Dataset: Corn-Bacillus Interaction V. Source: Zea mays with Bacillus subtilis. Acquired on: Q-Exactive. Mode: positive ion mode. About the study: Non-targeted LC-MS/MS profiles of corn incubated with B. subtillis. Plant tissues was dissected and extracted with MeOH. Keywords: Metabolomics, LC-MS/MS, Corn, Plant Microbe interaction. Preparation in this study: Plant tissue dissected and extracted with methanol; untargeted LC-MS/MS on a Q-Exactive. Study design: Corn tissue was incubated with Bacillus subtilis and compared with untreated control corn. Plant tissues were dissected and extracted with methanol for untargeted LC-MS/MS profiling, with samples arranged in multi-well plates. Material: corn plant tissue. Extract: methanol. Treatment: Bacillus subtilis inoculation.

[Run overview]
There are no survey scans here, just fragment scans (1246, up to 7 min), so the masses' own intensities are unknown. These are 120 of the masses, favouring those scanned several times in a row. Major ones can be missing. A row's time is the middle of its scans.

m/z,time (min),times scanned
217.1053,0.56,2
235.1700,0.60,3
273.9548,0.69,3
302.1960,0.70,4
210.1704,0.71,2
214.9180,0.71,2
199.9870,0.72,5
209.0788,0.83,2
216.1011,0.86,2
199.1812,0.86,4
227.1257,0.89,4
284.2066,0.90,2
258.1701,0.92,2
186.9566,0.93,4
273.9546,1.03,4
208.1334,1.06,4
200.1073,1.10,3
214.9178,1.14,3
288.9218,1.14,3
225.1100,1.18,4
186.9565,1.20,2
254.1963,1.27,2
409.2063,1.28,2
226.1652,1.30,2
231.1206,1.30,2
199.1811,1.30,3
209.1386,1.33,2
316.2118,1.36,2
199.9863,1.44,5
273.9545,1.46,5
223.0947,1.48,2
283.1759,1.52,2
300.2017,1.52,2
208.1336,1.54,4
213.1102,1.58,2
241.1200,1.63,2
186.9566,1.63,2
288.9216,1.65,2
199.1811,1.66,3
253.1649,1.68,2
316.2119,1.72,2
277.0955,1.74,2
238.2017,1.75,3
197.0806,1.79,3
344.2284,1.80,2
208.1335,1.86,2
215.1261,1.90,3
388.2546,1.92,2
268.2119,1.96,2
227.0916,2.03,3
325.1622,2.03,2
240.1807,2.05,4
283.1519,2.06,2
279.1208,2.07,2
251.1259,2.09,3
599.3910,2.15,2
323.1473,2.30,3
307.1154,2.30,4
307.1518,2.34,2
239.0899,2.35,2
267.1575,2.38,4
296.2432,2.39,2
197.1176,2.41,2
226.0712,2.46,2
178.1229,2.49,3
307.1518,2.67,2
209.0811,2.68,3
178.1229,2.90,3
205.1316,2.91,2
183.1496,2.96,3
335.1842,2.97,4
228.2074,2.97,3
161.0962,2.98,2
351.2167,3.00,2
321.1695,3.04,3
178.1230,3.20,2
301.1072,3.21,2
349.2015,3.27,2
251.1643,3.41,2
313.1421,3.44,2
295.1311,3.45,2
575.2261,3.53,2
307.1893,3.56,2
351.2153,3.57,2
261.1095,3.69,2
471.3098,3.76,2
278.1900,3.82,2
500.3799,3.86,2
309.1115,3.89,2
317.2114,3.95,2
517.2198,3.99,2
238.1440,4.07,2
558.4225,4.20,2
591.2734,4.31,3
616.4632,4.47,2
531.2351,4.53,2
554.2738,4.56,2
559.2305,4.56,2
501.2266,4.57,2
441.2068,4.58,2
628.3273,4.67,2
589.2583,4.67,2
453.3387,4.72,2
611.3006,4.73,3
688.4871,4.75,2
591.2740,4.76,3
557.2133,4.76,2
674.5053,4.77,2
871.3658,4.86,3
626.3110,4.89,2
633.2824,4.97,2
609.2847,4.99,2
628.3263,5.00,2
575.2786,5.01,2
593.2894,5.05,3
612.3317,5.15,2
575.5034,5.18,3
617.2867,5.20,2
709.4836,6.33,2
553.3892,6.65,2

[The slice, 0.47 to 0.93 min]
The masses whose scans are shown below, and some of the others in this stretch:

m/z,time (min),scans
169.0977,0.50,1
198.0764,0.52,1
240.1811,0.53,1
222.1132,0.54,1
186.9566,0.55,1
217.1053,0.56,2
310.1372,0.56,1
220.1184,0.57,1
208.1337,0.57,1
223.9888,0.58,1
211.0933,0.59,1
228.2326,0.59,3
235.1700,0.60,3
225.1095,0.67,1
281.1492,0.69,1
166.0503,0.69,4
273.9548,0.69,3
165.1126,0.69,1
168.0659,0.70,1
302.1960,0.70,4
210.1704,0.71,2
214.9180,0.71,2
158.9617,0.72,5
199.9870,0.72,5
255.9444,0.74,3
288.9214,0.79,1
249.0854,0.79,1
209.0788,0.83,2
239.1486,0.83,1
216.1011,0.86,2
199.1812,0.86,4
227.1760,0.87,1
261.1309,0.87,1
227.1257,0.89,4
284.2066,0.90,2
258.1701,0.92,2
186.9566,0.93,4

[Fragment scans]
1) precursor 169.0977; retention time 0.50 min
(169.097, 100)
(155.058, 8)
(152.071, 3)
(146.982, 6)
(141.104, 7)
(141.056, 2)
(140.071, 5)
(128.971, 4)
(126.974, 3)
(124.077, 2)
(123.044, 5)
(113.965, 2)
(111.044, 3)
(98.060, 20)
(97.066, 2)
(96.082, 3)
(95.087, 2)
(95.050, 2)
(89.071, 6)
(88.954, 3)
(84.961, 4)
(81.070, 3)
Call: Ion C8H13N2O2+, likely [M+H]+ of C8H12N2O2; structure open. Estimated probability 0.75.

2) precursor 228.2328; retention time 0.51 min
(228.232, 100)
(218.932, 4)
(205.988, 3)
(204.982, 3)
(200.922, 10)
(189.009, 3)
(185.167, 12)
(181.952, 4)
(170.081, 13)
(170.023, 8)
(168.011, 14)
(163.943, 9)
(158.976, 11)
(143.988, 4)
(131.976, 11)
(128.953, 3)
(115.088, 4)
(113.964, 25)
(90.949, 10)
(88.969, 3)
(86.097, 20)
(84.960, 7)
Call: Ion formula probably C14H30NO+. This scan alone may not settle the call.

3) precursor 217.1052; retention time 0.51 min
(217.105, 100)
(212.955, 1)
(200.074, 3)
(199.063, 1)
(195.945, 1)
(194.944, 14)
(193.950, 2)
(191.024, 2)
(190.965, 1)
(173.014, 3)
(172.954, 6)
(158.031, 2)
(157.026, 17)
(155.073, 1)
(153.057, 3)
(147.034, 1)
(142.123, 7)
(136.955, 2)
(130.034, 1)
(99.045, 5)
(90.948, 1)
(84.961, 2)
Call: Reads as inorganic or metal-containing ion. This scan alone may not settle the call. Estimated probability 0.78.

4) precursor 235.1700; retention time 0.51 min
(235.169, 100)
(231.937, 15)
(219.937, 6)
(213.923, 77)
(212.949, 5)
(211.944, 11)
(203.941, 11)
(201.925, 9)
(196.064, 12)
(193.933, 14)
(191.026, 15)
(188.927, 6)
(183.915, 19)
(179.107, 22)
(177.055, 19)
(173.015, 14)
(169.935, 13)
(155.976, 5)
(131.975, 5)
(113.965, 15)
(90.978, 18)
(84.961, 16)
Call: Ion formula probably C15H23O2+. This scan alone may not settle the call. Much of the strong signal is not assigned to this ion.

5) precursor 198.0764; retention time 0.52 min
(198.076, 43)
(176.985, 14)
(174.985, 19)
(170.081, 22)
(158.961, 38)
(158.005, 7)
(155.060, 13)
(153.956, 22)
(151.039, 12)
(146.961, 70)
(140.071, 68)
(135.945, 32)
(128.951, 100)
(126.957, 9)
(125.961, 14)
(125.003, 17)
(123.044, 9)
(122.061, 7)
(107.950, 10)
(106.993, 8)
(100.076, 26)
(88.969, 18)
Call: Ion formula probably C9H12NO4+. This spectrum alone may not be enough to confirm it. Much of the strong signal is not assigned to this ion.

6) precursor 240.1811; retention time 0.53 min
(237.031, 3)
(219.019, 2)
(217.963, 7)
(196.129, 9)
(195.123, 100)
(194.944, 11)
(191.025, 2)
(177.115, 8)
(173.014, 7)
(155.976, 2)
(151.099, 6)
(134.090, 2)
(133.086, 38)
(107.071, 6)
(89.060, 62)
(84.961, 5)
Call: Ion formula probably C10H26NO5+. This scan alone may not settle the call. Estimated probability 0.84.

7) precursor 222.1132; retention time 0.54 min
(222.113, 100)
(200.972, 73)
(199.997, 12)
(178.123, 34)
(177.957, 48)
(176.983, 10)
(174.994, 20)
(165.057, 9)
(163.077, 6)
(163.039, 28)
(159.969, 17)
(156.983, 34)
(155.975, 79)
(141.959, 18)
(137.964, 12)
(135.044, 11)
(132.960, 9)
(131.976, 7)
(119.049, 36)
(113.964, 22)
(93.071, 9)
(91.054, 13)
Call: Ion formula C12H16NO3+; adduct and structure open. Much of the strong signal is not assigned to this ion.

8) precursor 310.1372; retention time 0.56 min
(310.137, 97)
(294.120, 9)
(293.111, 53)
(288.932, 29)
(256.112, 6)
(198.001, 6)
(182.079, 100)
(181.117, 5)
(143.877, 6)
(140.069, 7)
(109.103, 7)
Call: Tentative formulas, best first: C12H21N3NaO5+, score 0.09. Neutral losses: NH3 to 293.111.

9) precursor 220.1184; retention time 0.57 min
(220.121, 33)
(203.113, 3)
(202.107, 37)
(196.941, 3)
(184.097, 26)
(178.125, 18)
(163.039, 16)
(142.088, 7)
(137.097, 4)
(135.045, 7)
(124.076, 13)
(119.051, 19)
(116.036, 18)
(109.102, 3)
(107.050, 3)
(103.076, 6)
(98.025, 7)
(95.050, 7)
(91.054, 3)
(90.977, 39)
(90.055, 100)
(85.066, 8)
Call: [M+H]+ of C9H17NO5, probably pantothenic acid, CC(C)(CO)C(O)C(=O)NCCC(=O)O. Estimated probability 0.81. Class: Organooxygen compounds. This scan alone may not settle the call.
Chance of each structure for C9H17NO5 [M+H]+: 81% pantothenic acid, CC(C)(CO)C(O)C(=O)NCCC(=O)O; 19% something else

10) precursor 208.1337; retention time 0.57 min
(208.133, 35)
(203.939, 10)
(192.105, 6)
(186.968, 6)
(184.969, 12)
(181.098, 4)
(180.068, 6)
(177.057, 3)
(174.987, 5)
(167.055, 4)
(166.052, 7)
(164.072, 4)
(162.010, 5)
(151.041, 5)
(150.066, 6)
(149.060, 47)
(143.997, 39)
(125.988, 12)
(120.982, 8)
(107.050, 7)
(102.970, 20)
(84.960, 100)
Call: Ion formula probably C12H18NO2+. Much of the strong signal is not assigned to this ion.

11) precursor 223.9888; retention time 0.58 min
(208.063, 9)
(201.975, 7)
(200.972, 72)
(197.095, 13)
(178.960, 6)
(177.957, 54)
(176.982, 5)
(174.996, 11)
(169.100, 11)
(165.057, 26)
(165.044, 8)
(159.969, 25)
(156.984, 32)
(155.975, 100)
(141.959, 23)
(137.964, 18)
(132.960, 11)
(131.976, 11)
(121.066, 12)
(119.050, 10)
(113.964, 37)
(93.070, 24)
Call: Reads as inorganic or metal-containing ion. Estimated probability 0.80.

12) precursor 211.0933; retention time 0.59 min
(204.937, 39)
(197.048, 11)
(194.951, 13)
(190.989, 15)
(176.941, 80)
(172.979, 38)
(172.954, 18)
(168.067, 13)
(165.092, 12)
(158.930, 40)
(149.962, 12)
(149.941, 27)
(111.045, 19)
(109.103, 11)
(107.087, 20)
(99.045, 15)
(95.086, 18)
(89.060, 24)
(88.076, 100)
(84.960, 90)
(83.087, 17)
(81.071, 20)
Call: By mass alone: 89.060 C4H9O2+.

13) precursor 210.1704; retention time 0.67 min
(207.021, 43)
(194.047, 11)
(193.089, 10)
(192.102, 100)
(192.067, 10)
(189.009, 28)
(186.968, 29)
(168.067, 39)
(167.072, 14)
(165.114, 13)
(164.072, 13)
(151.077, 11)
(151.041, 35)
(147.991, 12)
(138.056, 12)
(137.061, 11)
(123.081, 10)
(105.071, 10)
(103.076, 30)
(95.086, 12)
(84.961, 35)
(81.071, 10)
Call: No confident match or formula.

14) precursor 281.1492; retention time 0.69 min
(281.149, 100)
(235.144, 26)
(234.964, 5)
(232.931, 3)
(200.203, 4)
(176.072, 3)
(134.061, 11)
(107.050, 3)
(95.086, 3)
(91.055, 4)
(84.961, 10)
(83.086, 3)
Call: Ion formula probably C14H21N2O4+. This scan alone may not settle the call. Estimated probability 0.69.

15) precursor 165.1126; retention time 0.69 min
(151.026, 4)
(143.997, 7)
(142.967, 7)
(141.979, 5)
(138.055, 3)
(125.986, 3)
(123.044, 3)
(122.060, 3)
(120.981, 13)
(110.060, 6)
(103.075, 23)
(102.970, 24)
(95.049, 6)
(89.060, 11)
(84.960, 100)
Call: Ion formula C7H17O4+; adduct and structure open. Much of the strong signal is not assigned to this ion.

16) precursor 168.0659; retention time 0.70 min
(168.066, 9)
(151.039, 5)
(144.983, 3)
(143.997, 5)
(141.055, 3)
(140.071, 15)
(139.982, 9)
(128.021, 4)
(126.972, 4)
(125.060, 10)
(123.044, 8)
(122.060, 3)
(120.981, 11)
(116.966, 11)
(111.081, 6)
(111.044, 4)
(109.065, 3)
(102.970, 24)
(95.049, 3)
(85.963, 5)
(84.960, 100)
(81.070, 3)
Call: Ion formula probably C8H10NO3+. Much of the strong signal is not assigned to this ion.

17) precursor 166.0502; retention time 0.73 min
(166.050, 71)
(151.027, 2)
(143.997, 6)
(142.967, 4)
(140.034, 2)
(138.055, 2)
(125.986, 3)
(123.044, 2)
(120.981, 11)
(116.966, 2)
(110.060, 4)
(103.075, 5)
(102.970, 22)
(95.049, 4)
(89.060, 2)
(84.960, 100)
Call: Reads as calcium adduct ion (CaC2H12N3O3+). Estimated probability 0.59.

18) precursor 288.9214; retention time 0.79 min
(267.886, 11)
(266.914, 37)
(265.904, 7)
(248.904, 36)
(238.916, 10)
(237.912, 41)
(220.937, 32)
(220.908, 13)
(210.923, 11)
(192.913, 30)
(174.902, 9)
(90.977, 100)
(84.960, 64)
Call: Reads as inorganic or metal-containing ion. Estimated probability 0.80.

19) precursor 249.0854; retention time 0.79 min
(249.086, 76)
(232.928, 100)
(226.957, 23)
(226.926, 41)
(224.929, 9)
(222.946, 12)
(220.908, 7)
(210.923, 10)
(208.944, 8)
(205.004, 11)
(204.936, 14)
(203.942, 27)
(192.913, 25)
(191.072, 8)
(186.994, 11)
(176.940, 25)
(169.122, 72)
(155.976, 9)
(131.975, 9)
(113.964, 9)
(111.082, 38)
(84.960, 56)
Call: Reads as inorganic or metal-containing ion. This scan alone may not settle the call. Estimated probability 0.78.

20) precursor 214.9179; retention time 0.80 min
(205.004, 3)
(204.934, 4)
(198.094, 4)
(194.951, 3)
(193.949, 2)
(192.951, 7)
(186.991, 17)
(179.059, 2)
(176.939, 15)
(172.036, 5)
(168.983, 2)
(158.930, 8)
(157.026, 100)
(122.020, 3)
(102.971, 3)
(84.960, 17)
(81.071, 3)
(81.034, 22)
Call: Reads as inorganic or metal-containing ion. Estimated probability 0.80.

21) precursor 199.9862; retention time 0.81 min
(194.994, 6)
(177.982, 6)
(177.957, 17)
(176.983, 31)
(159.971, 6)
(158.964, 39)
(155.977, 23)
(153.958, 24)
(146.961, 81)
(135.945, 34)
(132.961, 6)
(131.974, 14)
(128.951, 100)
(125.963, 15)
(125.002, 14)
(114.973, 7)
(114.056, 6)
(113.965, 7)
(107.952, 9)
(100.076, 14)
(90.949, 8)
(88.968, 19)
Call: Reads as inorganic or metal-containing ion. Estimated probability 0.80.

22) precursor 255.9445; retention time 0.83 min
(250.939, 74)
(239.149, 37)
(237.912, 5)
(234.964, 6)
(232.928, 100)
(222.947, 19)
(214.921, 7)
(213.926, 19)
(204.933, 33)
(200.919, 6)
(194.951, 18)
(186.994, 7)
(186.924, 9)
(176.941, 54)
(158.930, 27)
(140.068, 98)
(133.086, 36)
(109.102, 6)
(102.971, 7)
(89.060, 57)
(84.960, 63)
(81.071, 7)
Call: Reads as inorganic or metal-containing ion. Estimated probability 0.80.

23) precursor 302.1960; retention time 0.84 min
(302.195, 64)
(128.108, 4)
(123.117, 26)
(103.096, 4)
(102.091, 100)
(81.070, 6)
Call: Tentatively CC1(C)CC(OC(=O)CCC(=O)O)CC(C)(C)N1CCO (C15H27NO5, [M+H]+). Estimated probability 0.66.
Chance of each structure for C15H27NO5 [M+H]+: 66% CC1(C)CC(OC(=O)CCC(=O)O)CC(C)(C)N1CCO; 5% CC1(C)CC(O)CC(C)(C)N1CCOC(=O)CCC(=O)O; 4% CCON1C(C)(C)CC(OC(=O)CCC(=O)O)CC1(C)C; 3% CC(O)N1C(C)(C)CC(OC(=O)CCC(=O)O)CC1(C)C; 22% something else

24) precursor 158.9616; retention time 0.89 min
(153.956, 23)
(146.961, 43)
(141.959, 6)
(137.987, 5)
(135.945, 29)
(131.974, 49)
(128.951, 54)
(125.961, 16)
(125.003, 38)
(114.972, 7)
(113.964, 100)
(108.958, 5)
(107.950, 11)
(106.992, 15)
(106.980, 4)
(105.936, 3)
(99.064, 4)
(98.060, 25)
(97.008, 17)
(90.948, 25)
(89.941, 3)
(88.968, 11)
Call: Reads as salt cluster ion. Estimated probability 0.80.

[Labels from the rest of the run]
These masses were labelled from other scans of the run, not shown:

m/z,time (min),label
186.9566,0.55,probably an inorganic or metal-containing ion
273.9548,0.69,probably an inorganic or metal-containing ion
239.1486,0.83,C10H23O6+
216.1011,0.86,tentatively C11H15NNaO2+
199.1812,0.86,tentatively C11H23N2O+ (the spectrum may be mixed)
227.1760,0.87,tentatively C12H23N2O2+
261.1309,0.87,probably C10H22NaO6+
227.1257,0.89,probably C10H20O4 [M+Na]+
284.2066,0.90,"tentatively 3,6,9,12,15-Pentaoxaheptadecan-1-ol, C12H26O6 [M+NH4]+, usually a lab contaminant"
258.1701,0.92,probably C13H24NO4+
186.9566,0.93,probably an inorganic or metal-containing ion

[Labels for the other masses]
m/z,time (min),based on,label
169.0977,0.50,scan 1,probably C8H12N2O2 [M+H]+
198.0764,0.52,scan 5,tentatively C9H12NO4+ (the spectrum may be mixed)
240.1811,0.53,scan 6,tentatively C10H26NO5+
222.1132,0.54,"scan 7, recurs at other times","probably C12H16NO3+ (the spectrum may be mixed) (perhaps background, or a peak's tail)"
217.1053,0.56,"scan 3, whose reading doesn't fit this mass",unlabelled
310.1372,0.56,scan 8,unlabelled
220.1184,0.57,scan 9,"likely pantothenic acid, C9H17NO5 [M+H]+"
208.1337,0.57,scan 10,tentatively C12H18NO2+ (the spectrum may be mixed)
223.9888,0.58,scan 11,probably an inorganic or metal-containing ion
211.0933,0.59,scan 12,unlabelled
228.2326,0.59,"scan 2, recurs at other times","tentatively C14H30NO+ (perhaps background, or a peak's tail)"
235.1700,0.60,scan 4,tentatively C15H23O2+ (the spectrum may be mixed)
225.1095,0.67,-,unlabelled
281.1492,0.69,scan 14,tentatively C14H21N2O4+
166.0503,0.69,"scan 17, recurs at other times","probably a calcium adduct ion (perhaps background, or a peak's tail)"
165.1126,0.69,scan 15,probably C7H17O4+ (the spectrum may be mixed)
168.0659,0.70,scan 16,tentatively C8H10NO3+ (the spectrum may be mixed)
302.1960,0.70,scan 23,"tentatively CC1(C)CC(OC(=O)CCC(=O)O)CC(C)(C)N1CCO, C15H27NO5 [M+H]+, usually a lab contaminant"
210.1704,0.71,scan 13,unlabelled
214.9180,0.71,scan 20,probably an inorganic or metal-containing ion
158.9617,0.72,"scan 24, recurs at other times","probably a salt cluster ion (perhaps background, or a peak's tail)"
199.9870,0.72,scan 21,probably an inorganic or metal-containing ion
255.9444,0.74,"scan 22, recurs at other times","probably an inorganic or metal-containing ion (perhaps background, or a peak's tail)"
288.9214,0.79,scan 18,probably an inorganic or metal-containing ion
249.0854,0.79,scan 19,probably an inorganic or metal-containing ion
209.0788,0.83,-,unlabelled